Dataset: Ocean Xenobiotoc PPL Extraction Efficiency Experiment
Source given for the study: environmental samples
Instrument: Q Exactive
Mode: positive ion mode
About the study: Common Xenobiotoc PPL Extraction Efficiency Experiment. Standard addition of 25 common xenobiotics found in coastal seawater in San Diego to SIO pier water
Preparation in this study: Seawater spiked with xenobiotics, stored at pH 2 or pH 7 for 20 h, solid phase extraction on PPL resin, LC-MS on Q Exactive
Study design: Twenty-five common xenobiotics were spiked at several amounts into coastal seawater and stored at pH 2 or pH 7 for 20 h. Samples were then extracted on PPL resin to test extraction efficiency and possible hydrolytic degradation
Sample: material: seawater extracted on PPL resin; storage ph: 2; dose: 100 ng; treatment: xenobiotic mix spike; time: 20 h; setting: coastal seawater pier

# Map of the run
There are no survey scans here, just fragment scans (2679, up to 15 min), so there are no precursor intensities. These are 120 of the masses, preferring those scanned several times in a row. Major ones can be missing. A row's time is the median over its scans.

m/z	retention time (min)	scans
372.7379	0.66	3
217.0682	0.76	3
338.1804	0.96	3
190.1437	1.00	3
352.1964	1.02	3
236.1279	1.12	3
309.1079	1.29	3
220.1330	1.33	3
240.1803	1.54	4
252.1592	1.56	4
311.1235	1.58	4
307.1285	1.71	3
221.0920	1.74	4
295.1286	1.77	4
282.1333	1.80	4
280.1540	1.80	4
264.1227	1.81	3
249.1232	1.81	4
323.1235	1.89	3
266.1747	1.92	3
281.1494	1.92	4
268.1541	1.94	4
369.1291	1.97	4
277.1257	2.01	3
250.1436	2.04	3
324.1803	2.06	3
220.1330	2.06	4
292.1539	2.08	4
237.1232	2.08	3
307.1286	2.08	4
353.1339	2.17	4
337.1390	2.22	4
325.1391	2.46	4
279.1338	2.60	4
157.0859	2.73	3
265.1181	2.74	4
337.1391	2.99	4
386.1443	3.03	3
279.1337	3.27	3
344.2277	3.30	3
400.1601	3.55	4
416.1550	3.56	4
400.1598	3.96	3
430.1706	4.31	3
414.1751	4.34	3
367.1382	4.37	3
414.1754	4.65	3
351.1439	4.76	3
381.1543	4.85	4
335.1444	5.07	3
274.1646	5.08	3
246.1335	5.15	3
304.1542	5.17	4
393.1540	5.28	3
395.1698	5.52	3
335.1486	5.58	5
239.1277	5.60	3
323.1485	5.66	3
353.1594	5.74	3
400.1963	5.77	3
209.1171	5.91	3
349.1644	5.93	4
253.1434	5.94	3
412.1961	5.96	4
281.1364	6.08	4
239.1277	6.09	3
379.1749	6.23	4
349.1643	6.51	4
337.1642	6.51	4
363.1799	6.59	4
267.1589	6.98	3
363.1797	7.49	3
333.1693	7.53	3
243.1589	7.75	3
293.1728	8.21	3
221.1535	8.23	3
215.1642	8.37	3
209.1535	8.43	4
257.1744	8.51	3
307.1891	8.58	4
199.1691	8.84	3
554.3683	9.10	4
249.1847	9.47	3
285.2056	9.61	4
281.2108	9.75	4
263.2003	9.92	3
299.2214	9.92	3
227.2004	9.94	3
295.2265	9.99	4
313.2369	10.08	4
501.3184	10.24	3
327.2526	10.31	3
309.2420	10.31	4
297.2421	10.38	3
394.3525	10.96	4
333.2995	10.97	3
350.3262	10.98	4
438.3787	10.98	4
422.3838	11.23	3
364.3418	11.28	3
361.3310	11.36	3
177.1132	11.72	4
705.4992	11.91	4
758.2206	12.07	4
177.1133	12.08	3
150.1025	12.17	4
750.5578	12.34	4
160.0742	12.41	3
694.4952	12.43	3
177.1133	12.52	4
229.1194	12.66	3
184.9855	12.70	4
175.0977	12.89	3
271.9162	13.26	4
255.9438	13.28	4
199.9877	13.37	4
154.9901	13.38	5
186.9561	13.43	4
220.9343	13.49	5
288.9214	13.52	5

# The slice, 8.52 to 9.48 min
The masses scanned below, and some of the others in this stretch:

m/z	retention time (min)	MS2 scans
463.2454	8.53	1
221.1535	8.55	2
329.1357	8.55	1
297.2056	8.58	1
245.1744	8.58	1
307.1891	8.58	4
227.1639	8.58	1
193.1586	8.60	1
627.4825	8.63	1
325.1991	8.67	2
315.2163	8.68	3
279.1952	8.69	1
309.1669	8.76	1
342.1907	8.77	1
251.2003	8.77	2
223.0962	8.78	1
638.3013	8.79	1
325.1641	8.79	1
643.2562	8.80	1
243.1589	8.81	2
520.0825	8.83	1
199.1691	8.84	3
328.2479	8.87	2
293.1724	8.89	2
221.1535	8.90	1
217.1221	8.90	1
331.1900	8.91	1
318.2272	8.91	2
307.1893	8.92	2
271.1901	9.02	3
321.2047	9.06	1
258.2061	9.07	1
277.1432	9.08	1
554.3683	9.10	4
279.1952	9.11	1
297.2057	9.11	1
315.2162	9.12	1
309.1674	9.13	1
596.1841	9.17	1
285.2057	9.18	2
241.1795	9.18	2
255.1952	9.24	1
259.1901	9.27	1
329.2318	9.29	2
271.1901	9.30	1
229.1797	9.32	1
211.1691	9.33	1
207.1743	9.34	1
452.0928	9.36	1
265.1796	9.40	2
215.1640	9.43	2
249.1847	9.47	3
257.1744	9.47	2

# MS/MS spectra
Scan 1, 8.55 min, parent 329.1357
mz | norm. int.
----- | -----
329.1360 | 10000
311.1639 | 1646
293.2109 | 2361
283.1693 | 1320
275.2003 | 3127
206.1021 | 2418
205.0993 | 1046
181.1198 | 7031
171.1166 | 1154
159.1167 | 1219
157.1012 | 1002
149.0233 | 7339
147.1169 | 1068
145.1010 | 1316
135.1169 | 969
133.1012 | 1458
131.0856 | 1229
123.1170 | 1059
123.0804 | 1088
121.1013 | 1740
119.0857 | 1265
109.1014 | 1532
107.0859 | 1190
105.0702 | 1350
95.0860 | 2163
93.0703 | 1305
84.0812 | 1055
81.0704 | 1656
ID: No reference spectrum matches. Formula: undetermined. Low-mass fragments fit 157.1012 C12H13+, 149.0233 C8H5O3+, 147.1169 C11H15+, 135.1169 C10H15+, 133.1012 C10H13+, 131.0856 C10H11+, 123.1170 C9H15+, 119.0857 C9H11+, 109.1014 C8H13+, 107.0859 C8H11+, 105.0702 C8H9+, 95.0860 C7H11+, 93.0703 C7H9+, 84.0812 C5H10N+, 81.0704 C6H9+.

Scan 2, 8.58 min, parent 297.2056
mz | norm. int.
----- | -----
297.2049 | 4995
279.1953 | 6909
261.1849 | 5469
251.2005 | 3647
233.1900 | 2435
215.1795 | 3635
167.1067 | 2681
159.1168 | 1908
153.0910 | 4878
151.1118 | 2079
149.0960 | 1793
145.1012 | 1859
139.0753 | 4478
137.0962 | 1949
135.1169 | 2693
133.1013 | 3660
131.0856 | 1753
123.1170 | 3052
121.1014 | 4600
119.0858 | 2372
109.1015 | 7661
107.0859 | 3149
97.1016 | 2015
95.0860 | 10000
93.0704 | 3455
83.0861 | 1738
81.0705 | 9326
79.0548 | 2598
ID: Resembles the [M+H-H2O]+ spectrum of FA 18:2;O3 (m/z 311.2217); the precursor differs by -CH2. Ion formula C17H29O4+. Treat the relationship as a lead only.
Peaks: 297.2049 = precursor | 279.1953 = C17H27O3+ (loss of H2O) | 261.1849 = C17H25O2+ (loss of 2 H2O) | 215.1795 = C16H23+ | 159.1168 = C12H15+ | 151.1118 = C10H15O+ (loss of C7H14O3) | 149.0960 = C10H13O+ (loss of C7H16O3) | 145.1012 = C11H13+ | 137.0962 = C9H13O+ (loss of C8H16O3) | 135.1169 = C10H15+ (loss of C7H14O4) | 133.1013 = C10H13+ (loss of C7H16O4) | 131.0856 = C10H11+ | 123.1170 = C9H15+ (loss of C8H14O4) | 119.0858 = C9H11+ (loss of C8H18O4) | 109.1015 = C8H13+ (loss of C9H16O4) | 107.0859 = C8H11+ (loss of C9H18O4) | 97.1016 = C7H13+ | 95.0860 = C7H11+ | 93.0704 = C7H9+ | 83.0861 = C6H11+ | 81.0705 = C6H9+ | 79.0548 = C6H7+

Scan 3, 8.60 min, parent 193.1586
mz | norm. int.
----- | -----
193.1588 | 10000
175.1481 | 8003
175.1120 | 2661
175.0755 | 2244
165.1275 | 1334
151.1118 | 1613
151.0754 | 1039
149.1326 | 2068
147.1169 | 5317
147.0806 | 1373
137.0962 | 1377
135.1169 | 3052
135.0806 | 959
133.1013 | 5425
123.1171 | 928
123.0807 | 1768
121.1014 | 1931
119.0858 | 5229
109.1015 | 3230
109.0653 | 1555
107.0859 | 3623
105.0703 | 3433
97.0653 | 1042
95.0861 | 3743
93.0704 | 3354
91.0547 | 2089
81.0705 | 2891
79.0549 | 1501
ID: The ion is C13H21O+.
Peaks: 193.1588 = precursor | 175.1481 = C13H19+ (loss of H2O) | 165.1275 = C11H17O+ (loss of C2H4) | 151.1118 = C10H15O+ (loss of C3H6) | 149.1326 = C11H17+ (loss of C2H4O) | 147.1169 = C11H15+ (loss of C2H6O) | 137.0962 = C9H13O+ (loss of C4H8) | 135.1169 = C10H15+ (loss of C3H6O) | 135.0806 = C9H11O+ (loss of C4H10) | 133.1013 = C10H13+ (loss of C3H8O) | 123.1171 = C9H15+ (loss of C4H6O) | 119.0858 = C9H11+ (loss of C4H10O) | 109.1015 = C8H13+ (loss of C5H8O) | 109.0653 = C7H9O+ (loss of C6H12) | 107.0859 = C8H11+ (loss of C5H10O) | 105.0703 = C8H9+ (loss of C5H12O) | 97.0653 = C6H9O+ (loss of C7H12) | 95.0861 = C7H11+ (loss of C6H10O) | 93.0704 = C7H9+ (loss of C6H12O) | 91.0547 = C7H7+ (loss of C6H14O) | 81.0705 = C6H9+ (loss of C7H12O) | 79.0549 = C6H7+ (loss of C7H14O)

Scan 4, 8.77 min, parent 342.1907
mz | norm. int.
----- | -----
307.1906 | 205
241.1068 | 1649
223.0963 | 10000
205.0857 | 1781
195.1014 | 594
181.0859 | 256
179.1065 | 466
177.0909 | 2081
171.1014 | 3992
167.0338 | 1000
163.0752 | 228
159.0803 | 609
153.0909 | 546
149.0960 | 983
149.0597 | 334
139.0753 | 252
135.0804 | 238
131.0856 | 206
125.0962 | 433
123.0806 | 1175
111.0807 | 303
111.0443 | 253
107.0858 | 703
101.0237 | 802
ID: Ion C17H28NO6+, likely [M+NH4]+ of C17H24O6; structure open.
Peaks: 241.1068 = C12H17O5+ (loss of C5H11NO) | 223.0963 = C12H15O4+ (loss of C5H13NO2) | 195.1014 = C11H15O3+ (loss of C6H13NO3) | 179.1065 = C11H15O2+ (loss of C6H13NO4) | 177.0909 = C11H13O2+ (loss of C6H15NO4) | 171.1014 = C9H15O3+ (loss of C8H13NO3) | 167.0338 = C8H7O4+ (loss of C9H21NO2) | 159.0803 = C11H11O+ | 153.0909 = C9H13O2+ (loss of C8H15NO4) | 149.0960 = C10H13O+ (loss of C7H15NO5) | 125.0962 = C8H13O+ | 107.0858 = C8H11+ | 101.0237 = C4H5O3+

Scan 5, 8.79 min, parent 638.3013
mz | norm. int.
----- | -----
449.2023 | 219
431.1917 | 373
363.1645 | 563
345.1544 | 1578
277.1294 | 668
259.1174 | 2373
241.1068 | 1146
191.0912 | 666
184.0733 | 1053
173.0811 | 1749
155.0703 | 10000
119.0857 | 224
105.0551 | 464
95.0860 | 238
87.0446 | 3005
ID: [M+NH4]+ of C28H44O15, probably CC(O)CC(=O)OC(C)CC(=O)OC(C)CC(=O)OC(C)CC(=O)OC(C)CC(=O)OC(C)CC(=O)OC(C)CC(=O)O. Likely class: Carboxylic acids and derivatives.
Peaks: 345.1544 = C16H25O8+ | 277.1294 = C12H21O7+ | 259.1174 = C12H19O6+ | 241.1068 = C12H17O5+ | 191.0912 = C8H15O5+ | 173.0811 = C8H13O4+ | 155.0703 = C8H11O3+ | 105.0551 = C4H9O3+ | 87.0446 = C4H7O2+
Candidates for C28H44O15 [M+NH4]+, with the chance of each: CC(O)CC(=O)OC(C)CC(=O)OC(C)CC(=O)OC(C)CC(=O)OC(C)CC(=O)OC(C)CC(=O)OC(C)CC(=O)O, p=0.74 | none of these, p=0.26

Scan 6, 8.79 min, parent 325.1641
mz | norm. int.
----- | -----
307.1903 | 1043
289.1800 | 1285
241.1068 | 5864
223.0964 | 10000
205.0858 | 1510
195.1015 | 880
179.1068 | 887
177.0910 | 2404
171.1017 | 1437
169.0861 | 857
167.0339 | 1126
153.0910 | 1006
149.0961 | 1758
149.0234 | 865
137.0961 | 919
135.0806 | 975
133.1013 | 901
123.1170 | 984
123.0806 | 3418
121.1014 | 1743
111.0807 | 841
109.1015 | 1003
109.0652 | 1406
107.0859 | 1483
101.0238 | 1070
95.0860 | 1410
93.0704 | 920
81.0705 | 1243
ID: Elutes with scan 4, and the two masses fit one molecule, C17H24O6, as [M+NH4]+ there and [M+H]+ here. The ion is then C17H25O6+.
Peaks: 241.1068 = C12H17O5+ (loss of C5H8O) | 223.0964 = C12H15O4+ (loss of C5H10O2) | 205.0858 = C12H13O3+ (loss of C5H12O3) | 195.1015 = C11H15O3+ (loss of C6H10O3) | 179.1068 = C11H15O2+ (loss of C6H10O4) | 177.0910 = C11H13O2+ (loss of C6H12O4) | 171.1017 = C9H15O3+ (loss of C8H10O3) | 169.0861 = C9H13O3+ (loss of C8H12O3) | 167.0339 = C8H7O4+ (loss of C9H18O2) | 153.0910 = C9H13O2+ (loss of C8H12O4) | 149.0961 = C10H13O+ (loss of C7H12O5) | 149.0234 = C8H5O3+ (loss of C9H20O3) | 137.0961 = C9H13O+ (loss of C8H12O5) | 135.0806 = C9H11O+ (loss of C8H14O5) | 133.1013 = C10H13+ (loss of C7H12O6) | 123.1170 = C9H15+ | 111.0807 = C7H11O+ | 109.1015 = C8H13+ | 109.0652 = C7H9O+ | 107.0859 = C8H11+ | 101.0238 = C4H5O3+ | 95.0860 = C7H11+ | 93.0704 = C7H9+ | 81.0705 = C6H9+

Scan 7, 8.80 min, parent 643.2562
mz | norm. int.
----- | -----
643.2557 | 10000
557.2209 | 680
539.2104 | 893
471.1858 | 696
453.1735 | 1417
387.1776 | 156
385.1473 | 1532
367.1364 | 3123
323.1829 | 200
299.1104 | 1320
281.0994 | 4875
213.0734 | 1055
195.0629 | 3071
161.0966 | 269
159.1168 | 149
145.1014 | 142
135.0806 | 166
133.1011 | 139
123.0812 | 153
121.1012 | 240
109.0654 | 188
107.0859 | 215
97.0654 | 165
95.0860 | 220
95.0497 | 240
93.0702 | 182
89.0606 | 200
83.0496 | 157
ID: Appears at about the same time as scan 5, and the two masses fit one molecule, C28H44O15, as [M+NH4]+ there and [M+Na]+ here. [M+Na]+ of C28H44O15, probably CC(O)CC(=O)OC(C)CC(=O)OC(C)CC(=O)OC(C)CC(=O)OC(C)CC(=O)OC(C)CC(=O)OC(C)CC(=O)O. Likely class: Carboxylic acids and derivatives.
Peaks: 643.2557 = precursor | 557.2209 = C24H38NaO13+ (loss of C4H6O2) | 539.2104 = C24H36NaO12+ (loss of C4H8O3) | 471.1858 = C20H32NaO11+ (loss of C8H12O4) | 453.1735 = C20H30NaO10+ (loss of C8H14O5) | 385.1473 = C16H26NaO9+ | 367.1364 = C16H24NaO8+ | 323.1829 = C16H28NaO5+ | 299.1104 = C12H20NaO7+ | 281.0994 = C12H18NaO6+ | 213.0734 = C8H14NaO5+ | 195.0629 = C8H12NaO4+ | 161.0966 = C11H13O+ | 107.0859 = C8H11+ | 95.0860 = C7H11+ | 95.0497 = C6H7O+ | 89.0606 = C4H9O2+
Candidates for C28H44O15 [M+Na]+, with the chance of each: CC(O)CC(=O)OC(C)CC(=O)OC(C)CC(=O)OC(C)CC(=O)OC(C)CC(=O)OC(C)CC(=O)OC(C)CC(=O)O, p=0.78 | none of these, p=0.22

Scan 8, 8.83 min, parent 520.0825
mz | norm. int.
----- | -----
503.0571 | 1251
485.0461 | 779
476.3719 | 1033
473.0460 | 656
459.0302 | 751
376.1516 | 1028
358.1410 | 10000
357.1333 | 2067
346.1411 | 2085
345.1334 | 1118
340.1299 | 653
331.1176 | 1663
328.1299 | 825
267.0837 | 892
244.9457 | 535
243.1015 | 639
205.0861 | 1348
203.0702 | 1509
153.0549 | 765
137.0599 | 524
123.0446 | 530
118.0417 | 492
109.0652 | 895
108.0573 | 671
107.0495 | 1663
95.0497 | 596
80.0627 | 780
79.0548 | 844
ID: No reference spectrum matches. Formula: undetermined. Neutral losses: NH3 to 503.0571. Low-mass fragments fit 153.0549 C8H9O3+, 123.0446 C7H7O2+, 109.0652 C7H9O+, 107.0495 C7H7O+, 95.0497 C6H7O+, 79.0548 C6H7+.

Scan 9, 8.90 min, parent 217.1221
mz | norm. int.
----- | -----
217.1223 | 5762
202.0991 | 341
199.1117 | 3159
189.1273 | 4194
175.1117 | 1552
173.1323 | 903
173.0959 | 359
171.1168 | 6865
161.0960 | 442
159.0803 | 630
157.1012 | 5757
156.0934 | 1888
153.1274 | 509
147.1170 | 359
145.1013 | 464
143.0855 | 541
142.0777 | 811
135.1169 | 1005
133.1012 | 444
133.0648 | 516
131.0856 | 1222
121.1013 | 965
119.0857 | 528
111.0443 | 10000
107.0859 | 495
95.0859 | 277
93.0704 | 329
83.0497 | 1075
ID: The ion is C14H17O2+.
Peaks: 217.1223 = precursor | 199.1117 = C14H15O+ (loss of H2O) | 189.1273 = C13H17O+ (loss of CO) | 175.1117 = C12H15O+ (loss of C2H2O) | 173.1323 = C13H17+ (loss of CO2) | 171.1168 = C13H15+ (loss of CH2O2) | 161.0960 = C11H13O+ (loss of C3H4O) | 159.0803 = C11H11O+ (loss of C3H6O) | 157.1012 = C12H13+ (loss of C2H4O2) | 156.0934 = C12H12+• | 145.1013 = C11H13+ (loss of C3H4O2) | 143.0855 = C11H11+ (loss of C3H6O2) | 135.1169 = C10H15+ (loss of C4H2O2) | 133.1012 = C10H13+ (loss of C4H4O2) | 133.0648 = C9H9O+ (loss of C5H8O) | 131.0856 = C10H11+ (loss of C4H6O2) | 119.0857 = C9H11+ (loss of C5H6O2) | 111.0443 = C6H7O2+ (loss of C8H10) | 107.0859 = C8H11+ (loss of C6H6O2) | 83.0497 = C5H7O+ (loss of C9H10O)

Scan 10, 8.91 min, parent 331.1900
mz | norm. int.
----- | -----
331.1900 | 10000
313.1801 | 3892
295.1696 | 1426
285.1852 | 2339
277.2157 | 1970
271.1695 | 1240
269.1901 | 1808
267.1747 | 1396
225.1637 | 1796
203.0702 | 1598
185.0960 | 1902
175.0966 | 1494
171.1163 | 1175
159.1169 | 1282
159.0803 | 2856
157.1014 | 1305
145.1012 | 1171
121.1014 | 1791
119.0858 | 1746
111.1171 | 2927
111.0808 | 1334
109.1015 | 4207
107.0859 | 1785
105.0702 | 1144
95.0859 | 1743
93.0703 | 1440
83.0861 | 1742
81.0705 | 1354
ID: The ion is C20H27O4+.
Peaks: 331.1900 = precursor | 313.1801 = C20H25O3+ (loss of H2O) | 295.1696 = C20H23O2+ (loss of 2 H2O) | 285.1852 = C19H25O2+ (loss of CH2O2) | 271.1695 = C18H23O2+ (loss of C2H4O2) | 269.1901 = C19H25O+ (loss of CH2O3) | 267.1747 = C19H23O+ (loss of CH2O2 + H2O) | 225.1637 = C17H21+ (loss of C3H6O4) | 203.0702 = C12H11O3+ (loss of C8H16O) | 185.0960 = C13H13O+ (loss of C7H14O3) | 175.0966 = C8H15O4+ (loss of C12H12) | 159.1169 = C12H15+ (loss of C8H12O4) | 159.0803 = C11H11O+ (loss of C9H16O3) | 157.1014 = C12H13+ (loss of C8H14O4) | 145.1012 = C11H13+ (loss of C9H14O4) | 119.0858 = C9H11+ | 111.1171 = C8H15+ | 111.0808 = C7H11O+ | 109.1015 = C8H13+ | 107.0859 = C8H11+ | 105.0702 = C8H9+ | 95.0859 = C7H11+ | 93.0703 = C7H9+ | 83.0861 = C6H11+ | 81.0705 = C6H9+

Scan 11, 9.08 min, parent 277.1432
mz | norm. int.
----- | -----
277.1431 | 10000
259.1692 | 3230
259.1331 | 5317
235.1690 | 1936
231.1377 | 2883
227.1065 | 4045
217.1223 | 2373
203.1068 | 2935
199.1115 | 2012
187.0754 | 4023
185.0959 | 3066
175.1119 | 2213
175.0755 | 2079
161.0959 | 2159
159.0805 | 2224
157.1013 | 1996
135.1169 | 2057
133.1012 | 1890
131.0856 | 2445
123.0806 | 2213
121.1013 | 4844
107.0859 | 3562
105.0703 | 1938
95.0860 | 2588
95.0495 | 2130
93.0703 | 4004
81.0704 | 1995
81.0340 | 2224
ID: The ion is C16H21O4+.
Peaks: 277.1431 = precursor | 259.1331 = C16H19O3+ (loss of H2O) | 231.1377 = C15H19O2+ (loss of CH2O2) | 227.1065 = C15H15O2+ | 217.1223 = C14H17O2+ (loss of C2H4O2) | 203.1068 = C13H15O2+ (loss of C3H6O2) | 199.1115 = C14H15O+ (loss of C2H6O3) | 187.0754 = C12H11O2+ (loss of C4H10O2) | 185.0959 = C13H13O+ (loss of C3H8O3) | 175.1119 = C12H15O+ (loss of C4H6O3) | 175.0755 = C11H11O2+ (loss of C5H10O2) | 161.0959 = C11H13O+ (loss of C5H8O3) | 159.0805 = C11H11O+ (loss of C5H10O3) | 157.1013 = C12H13+ (loss of C4H8O4) | 135.1169 = C10H15+ (loss of C6H6O4) | 133.1012 = C10H13+ (loss of C6H8O4) | 131.0856 = C10H11+ (loss of C6H10O4) | 107.0859 = C8H11+ (loss of C8H10O4) | 105.0703 = C8H9+ (loss of C8H12O4) | 95.0860 = C7H11+ (loss of C9H10O4) | 95.0495 = C6H7O+ (loss of C10H14O3) | 93.0703 = C7H9+ (loss of C9H12O4) | 81.0704 = C6H9+ (loss of C10H12O4) | 81.0340 = C5H5O+ (loss of C11H16O3)

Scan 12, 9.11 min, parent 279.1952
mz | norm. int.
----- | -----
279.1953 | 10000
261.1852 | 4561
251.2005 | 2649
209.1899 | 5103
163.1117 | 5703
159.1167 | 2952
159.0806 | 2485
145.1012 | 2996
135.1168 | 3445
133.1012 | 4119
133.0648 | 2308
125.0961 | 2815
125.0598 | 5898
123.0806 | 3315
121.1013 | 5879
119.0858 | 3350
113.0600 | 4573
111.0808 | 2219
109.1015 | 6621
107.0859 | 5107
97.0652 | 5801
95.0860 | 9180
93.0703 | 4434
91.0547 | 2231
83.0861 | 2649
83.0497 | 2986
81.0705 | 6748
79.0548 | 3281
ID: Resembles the [M+H]+ spectrum of b-Caryophyllene oxide (C=C1CCC2OC2(C)CCC2C1CC2(C)C, m/z 221.1900); the precursor differs by +C2H2O2. Formula C17H26O3, [M+H]+. The scaffold is a hypothesis.
Peaks: 279.1953 = precursor | 261.1852 = C17H25O2+ (loss of H2O) | 159.1167 = C12H15+ (loss of C5H12O3) | 145.1012 = C11H13+ (loss of C6H14O3) | 135.1168 = C10H15+ (loss of C7H12O3) | 133.1012 = C10H13+ (loss of C7H14O3) | 125.0961 = C8H13O+ (loss of C9H14O2) | 125.0598 = C7H9O2+ (loss of C10H18O) | 119.0858 = C9H11+ (loss of C8H16O3) | 113.0600 = C6H9O2+ (loss of C11H18O) | 111.0808 = C7H11O+ (loss of C10H16O2) | 109.1015 = C8H13+ (loss of C9H14O3) | 107.0859 = C8H11+ (loss of C9H16O3) | 97.0652 = C6H9O+ (loss of C11H18O2) | 95.0860 = C7H11+ (loss of C10H16O3) | 93.0703 = C7H9+ (loss of C10H18O3) | 91.0547 = C7H7+ (loss of C10H20O3) | 83.0861 = C6H11+ (loss of C11H16O3) | 83.0497 = C5H7O+ (loss of C12H20O2) | 81.0705 = C6H9+ (loss of C11H18O3) | 79.0548 = C6H7+

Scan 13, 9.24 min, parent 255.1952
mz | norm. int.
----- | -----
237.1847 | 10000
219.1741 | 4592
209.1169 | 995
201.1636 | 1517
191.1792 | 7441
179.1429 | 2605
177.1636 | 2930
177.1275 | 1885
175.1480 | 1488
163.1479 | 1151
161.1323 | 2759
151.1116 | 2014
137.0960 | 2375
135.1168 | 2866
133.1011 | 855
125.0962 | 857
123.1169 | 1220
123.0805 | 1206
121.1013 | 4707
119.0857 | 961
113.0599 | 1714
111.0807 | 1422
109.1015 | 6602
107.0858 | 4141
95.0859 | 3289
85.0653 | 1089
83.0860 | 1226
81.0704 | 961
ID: The ion is C15H27O3+.
Peaks: 237.1847 = C15H25O2+ (loss of H2O) | 219.1741 = C15H23O+ (loss of 2 H2O) | 201.1636 = C15H21+ (loss of 3 H2O) | 191.1792 = C14H23+ (loss of CH2O2 + H2O) | 179.1429 = C12H19O+ (loss of C3H8O2) | 177.1636 = C13H21+ (loss of C2H6O3) | 177.1275 = C12H17O+ | 175.1480 = C13H19+ | 163.1479 = C12H19+ (loss of C3H8O3) | 161.1323 = C12H17+ | 151.1116 = C10H15O+ (loss of C5H12O2) | 137.0960 = C9H13O+ (loss of C6H14O2) | 135.1168 = C10H15+ (loss of C5H12O3) | 133.1011 = C10H13+ | 125.0962 = C8H13O+ (loss of C7H14O2) | 123.1169 = C9H15+ (loss of C6H12O3) | 119.0857 = C9H11+ | 113.0599 = C6H9O2+ (loss of C9H18O) | 111.0807 = C7H11O+ (loss of C8H16O2) | 109.1015 = C8H13+ (loss of C7H14O3) | 107.0858 = C8H11+ (loss of C7H16O3) | 95.0859 = C7H11+ (loss of C8H16O3) | 85.0653 = C5H9O+ (loss of C10H18O2) | 83.0860 = C6H11+ (loss of C9H16O3) | 81.0704 = C6H9+ (loss of C9H18O3)

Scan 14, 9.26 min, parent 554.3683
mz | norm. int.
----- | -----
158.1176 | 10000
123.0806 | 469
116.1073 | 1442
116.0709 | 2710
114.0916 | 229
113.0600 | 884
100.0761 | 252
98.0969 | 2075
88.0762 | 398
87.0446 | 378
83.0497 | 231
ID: The ion is C30H52NO8+. Likely class: Organooxygen compounds.
Peaks: 158.1176 = C8H16NO2+ | 116.1073 = C6H14NO+ | 116.0709 = C5H10NO2+ | 113.0600 = C6H9O2+ | 98.0969 = C6H12N+

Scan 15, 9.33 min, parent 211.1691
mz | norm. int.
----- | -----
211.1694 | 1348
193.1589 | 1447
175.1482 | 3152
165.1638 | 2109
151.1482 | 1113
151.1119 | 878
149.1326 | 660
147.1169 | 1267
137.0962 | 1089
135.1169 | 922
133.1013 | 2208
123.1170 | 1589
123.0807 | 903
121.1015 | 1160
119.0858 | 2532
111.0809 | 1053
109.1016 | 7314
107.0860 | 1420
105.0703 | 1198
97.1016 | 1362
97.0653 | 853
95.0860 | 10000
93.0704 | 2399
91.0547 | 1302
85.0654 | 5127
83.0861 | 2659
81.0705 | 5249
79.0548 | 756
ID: The ion is C13H23O2+.
Peaks: 211.1694 = precursor | 193.1589 = C13H21O+ (loss of H2O) | 175.1482 = C13H19+ (loss of 2 H2O) | 165.1638 = C12H21+ (loss of CH2O2) | 151.1482 = C11H19+ (loss of C2H4O2) | 151.1119 = C10H15O+ (loss of C3H8O) | 149.1326 = C11H17+ (loss of C2H6O2) | 147.1169 = C11H15+ | 137.0962 = C9H13O+ (loss of C4H10O) | 135.1169 = C10H15+ (loss of C3H8O2) | 133.1013 = C10H13+ | 123.1170 = C9H15+ (loss of C4H8O2) | 111.0809 = C7H11O+ (loss of C6H12O) | 109.1016 = C8H13+ (loss of C5H10O2) | 107.0860 = C8H11+ (loss of C5H12O2) | 105.0703 = C8H9+ | 97.1016 = C7H13+ (loss of C6H10O2) | 97.0653 = C6H9O+ (loss of C7H14O) | 95.0860 = C7H11+ (loss of C6H12O2) | 93.0704 = C7H9+ (loss of C6H14O2) | 91.0547 = C7H7+ | 85.0654 = C5H9O+ (loss of C8H14O) | 83.0861 = C6H11+ (loss of C7H12O2) | 81.0705 = C6H9+ (loss of C7H14O2) | 79.0548 = C6H7+ (loss of C7H16O2)

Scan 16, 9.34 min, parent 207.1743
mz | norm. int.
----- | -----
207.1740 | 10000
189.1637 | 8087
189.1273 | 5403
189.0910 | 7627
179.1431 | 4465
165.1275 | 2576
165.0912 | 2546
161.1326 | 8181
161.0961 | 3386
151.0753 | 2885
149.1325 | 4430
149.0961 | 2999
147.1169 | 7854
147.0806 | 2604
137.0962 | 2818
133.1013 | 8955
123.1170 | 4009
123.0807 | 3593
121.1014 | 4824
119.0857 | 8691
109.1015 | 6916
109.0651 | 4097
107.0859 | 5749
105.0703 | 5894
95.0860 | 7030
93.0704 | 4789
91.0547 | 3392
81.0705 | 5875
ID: The ion is C14H23O+.
Peaks: 207.1740 = precursor | 189.1637 = C14H21+ (loss of H2O) | 179.1431 = C12H19O+ (loss of C2H4) | 165.1275 = C11H17O+ (loss of C3H6) | 161.1326 = C12H17+ (loss of C2H6O) | 149.1325 = C11H17+ (loss of C3H6O) | 149.0961 = C10H13O+ (loss of C4H10) | 147.1169 = C11H15+ (loss of C3H8O) | 137.0962 = C9H13O+ (loss of C5H10) | 133.1013 = C10H13+ (loss of C4H10O) | 123.1170 = C9H15+ (loss of C5H8O) | 119.0857 = C9H11+ (loss of C5H12O) | 109.1015 = C8H13+ (loss of C6H10O) | 109.0651 = C7H9O+ (loss of C7H14) | 107.0859 = C8H11+ (loss of C6H12O) | 105.0703 = C8H9+ (loss of C6H14O) | 95.0860 = C7H11+ (loss of C7H12O) | 93.0704 = C7H9+ (loss of C7H14O) | 91.0547 = C7H7+ (loss of C7H16O) | 81.0705 = C6H9+ (loss of C8H14O)

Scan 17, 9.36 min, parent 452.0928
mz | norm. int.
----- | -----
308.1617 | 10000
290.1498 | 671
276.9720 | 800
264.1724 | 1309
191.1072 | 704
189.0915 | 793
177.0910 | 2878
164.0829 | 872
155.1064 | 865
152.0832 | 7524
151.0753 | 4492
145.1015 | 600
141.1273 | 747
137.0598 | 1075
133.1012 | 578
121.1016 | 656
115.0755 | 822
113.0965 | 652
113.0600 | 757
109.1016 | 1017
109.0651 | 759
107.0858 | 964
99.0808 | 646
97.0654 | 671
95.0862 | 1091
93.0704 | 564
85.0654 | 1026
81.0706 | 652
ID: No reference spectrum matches. Formula: undetermined. Low-mass fragments fit 145.1015 C11H13+, 133.1012 C10H13+, 115.0755 C6H11O2+, 113.0965 C7H13O+, 113.0600 C6H9O2+, 109.1016 C8H13+, 109.0651 C7H9O+, 107.0858 C8H11+, 99.0808 C6H11O+, 97.0654 C6H9O+, 95.0862 C7H11+, 93.0704 C7H9+, 85.0654 C5H9O+, 81.0706 C6H9+.

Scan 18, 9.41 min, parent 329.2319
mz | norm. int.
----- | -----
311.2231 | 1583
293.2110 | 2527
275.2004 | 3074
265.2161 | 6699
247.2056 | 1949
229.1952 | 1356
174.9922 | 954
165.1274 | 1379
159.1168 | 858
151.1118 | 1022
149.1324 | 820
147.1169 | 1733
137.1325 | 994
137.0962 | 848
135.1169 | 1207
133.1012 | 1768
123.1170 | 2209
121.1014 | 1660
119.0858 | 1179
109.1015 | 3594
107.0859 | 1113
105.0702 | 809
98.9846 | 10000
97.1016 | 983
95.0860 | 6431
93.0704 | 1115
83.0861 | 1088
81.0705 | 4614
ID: The ion is C18H33O5+.
Peaks: 311.2231 = C18H31O4+ (loss of H2O) | 293.2110 = C18H29O3+ (loss of 2 H2O) | 275.2004 = C18H27O2+ (loss of 3 H2O) | 265.2161 = C17H29O2+ (loss of CH2O2 + H2O) | 247.2056 = C17H27O+ | 229.1952 = C17H25+ | 165.1274 = C11H17O+ (loss of C7H16O4) | 159.1168 = C12H15+ | 151.1118 = C10H15O+ (loss of C8H18O4) | 149.1324 = C11H17+ (loss of C7H16O5) | 147.1169 = C11H15+ | 137.1325 = C10H17+ (loss of C8H16O5) | 137.0962 = C9H13O+ (loss of C9H20O4) | 135.1169 = C10H15+ (loss of C8H18O5) | 133.1012 = C10H13+ | 123.1170 = C9H15+ | 119.0858 = C9H11+ | 109.1015 = C8H13+ | 107.0859 = C8H11+ | 105.0702 = C8H9+ | 97.1016 = C7H13+ | 95.0860 = C7H11+ | 93.0704 = C7H9+ | 83.0861 = C6H11+ | 81.0705 = C6H9+

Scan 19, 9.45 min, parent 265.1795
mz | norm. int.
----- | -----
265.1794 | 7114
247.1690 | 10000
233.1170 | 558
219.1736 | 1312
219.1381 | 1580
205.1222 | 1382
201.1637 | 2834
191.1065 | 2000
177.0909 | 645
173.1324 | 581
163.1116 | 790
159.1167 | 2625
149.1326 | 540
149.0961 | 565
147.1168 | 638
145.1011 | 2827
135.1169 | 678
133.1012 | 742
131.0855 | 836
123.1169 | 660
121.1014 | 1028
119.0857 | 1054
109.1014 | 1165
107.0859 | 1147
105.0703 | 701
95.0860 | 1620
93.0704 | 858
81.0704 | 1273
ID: Ion C16H25O3+, likely [M+H]+ of C16H24O3; structure open.
Peaks: 265.1794 = precursor | 247.1690 = C16H23O2+ (loss of H2O) | 219.1381 = C14H19O2+ (loss of C2H6O) | 205.1222 = C13H17O2+ (loss of C3H8O) | 201.1637 = C15H21+ (loss of CH2O2 + H2O) | 191.1065 = C12H15O2+ (loss of C4H10O) | 177.0909 = C11H13O2+ (loss of C5H12O) | 173.1324 = C13H17+ (loss of C3H8O3) | 163.1116 = C11H15O+ (loss of C5H10O2) | 159.1167 = C12H15+ (loss of C4H10O3) | 149.1326 = C11H17+ (loss of C5H8O3) | 149.0961 = C10H13O+ (loss of C6H12O2) | 147.1168 = C11H15+ (loss of C5H10O3) | 145.1011 = C11H13+ (loss of C5H12O3) | 135.1169 = C10H15+ (loss of C6H10O3) | 133.1012 = C10H13+ (loss of C6H12O3) | 131.0855 = C10H11+ (loss of C6H14O3) | 123.1169 = C9H15+ (loss of C7H10O3) | 119.0857 = C9H11+ (loss of C7H14O3) | 109.1014 = C8H13+ (loss of C8H12O3) | 107.0859 = C8H11+ (loss of C8H14O3) | 105.0703 = C8H9+ (loss of C8H16O3) | 95.0860 = C7H11+ (loss of C9H14O3) | 93.0704 = C7H9+ (loss of C9H16O3) | 81.0704 = C6H9+ (loss of C10H16O3)

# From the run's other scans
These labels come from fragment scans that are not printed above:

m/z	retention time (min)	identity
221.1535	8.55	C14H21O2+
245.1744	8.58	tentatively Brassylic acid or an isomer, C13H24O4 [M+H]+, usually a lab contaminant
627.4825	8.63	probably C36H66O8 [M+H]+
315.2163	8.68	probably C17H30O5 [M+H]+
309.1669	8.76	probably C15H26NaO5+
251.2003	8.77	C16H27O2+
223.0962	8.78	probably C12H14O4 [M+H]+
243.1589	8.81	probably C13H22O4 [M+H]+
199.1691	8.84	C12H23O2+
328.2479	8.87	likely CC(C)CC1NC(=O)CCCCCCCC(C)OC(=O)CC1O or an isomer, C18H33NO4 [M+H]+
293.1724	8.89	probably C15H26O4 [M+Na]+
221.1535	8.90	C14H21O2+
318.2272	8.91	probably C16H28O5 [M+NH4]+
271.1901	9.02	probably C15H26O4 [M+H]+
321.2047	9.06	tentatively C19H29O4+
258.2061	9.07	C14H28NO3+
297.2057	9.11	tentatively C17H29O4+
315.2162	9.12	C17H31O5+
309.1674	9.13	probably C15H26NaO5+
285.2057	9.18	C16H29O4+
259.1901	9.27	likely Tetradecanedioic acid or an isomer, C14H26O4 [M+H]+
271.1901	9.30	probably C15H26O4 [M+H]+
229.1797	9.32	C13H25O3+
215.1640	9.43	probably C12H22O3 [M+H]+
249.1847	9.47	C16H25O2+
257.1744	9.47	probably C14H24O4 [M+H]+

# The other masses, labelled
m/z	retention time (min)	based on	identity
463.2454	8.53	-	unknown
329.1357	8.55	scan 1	unknown
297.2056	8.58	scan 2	C17H29O4+
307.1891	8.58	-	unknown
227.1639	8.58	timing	probably [M+H-H2O]+ of the molecule that gives 245.1744 (tentatively Brassylic acid or an isomer), usually a lab contaminant
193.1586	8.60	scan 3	C13H21O+
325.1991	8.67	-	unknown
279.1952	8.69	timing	probably [M+H-2H2O]+ of the molecule that gives 315.2163 (C17H30O5)
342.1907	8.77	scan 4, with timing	probably [M+NH4]+ of the molecule that gives 325.1641 (C17H24O6)
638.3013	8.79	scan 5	likely CC(O)CC(=O)OC(C)CC(=O)OC(C)CC(=O)OC(C)CC(=O)OC(C)CC(=O)OC(C)CC(=O)OC(C)CC(=O)O, C28H44O15 [M+NH4]+, usually a lab contaminant
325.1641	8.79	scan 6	probably C17H24O6 [M+H]+
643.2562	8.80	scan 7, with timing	probably [M+Na]+ of the molecule that gives 638.3013 (C28H44O15), usually a lab contaminant
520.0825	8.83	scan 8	unknown
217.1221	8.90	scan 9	C14H17O2+
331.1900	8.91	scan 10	C20H27O4+
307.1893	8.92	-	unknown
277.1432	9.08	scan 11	C16H21O4+
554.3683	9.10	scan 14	C30H52NO8+
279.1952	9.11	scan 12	probably C17H26O3 [M+H]+
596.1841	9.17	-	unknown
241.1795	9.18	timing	probably [M+H-H2O]+ of the molecule that gives 259.1901 (likely Tetradecanedioic acid or an isomer)
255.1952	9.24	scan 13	C15H27O3+
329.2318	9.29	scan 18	C18H33O5+
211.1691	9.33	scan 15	C13H23O2+
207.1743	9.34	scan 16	C14H23O+
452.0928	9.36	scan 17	unknown
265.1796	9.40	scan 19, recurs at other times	probably C16H24O3 [M+H]+ (perhaps background, or a peak's tail)

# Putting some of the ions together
- At 8.58 min, 2 masses probably come from one molecule, tentatively Brassylic acid or an isomer (C13H24O4), usually a lab contaminant: 245.1744 [M+H]+ and 227.1639 [M+H-H2O]+.
- At 8.68 min, 2 masses probably come from one molecule, C17H30O5: 315.2163 [M+H]+ and 279.1952 [M+H-2H2O]+.
- At 8.79 min, 2 masses probably come from one molecule, likely CC(O)CC(=O)OC(C)CC(=O)OC(C)CC(=O)OC(C)CC(=O)OC(C)CC(=O)OC(C)CC(=O)OC(C)CC(=O)O (C28H44O15), usually a lab contaminant: 638.3013 [M+NH4]+ and 643.2562 [M+Na]+.
- At 8.79 min, 2 masses probably come from one molecule, C17H24O6: 325.1641 [M+H]+ and 342.1907 [M+NH4]+.
- At 9.27 min, 2 masses probably come from one molecule, likely Tetradecanedioic acid or an isomer (C14H26O4): 259.1901 [M+H]+ and 241.1795 [M+H-H2O]+.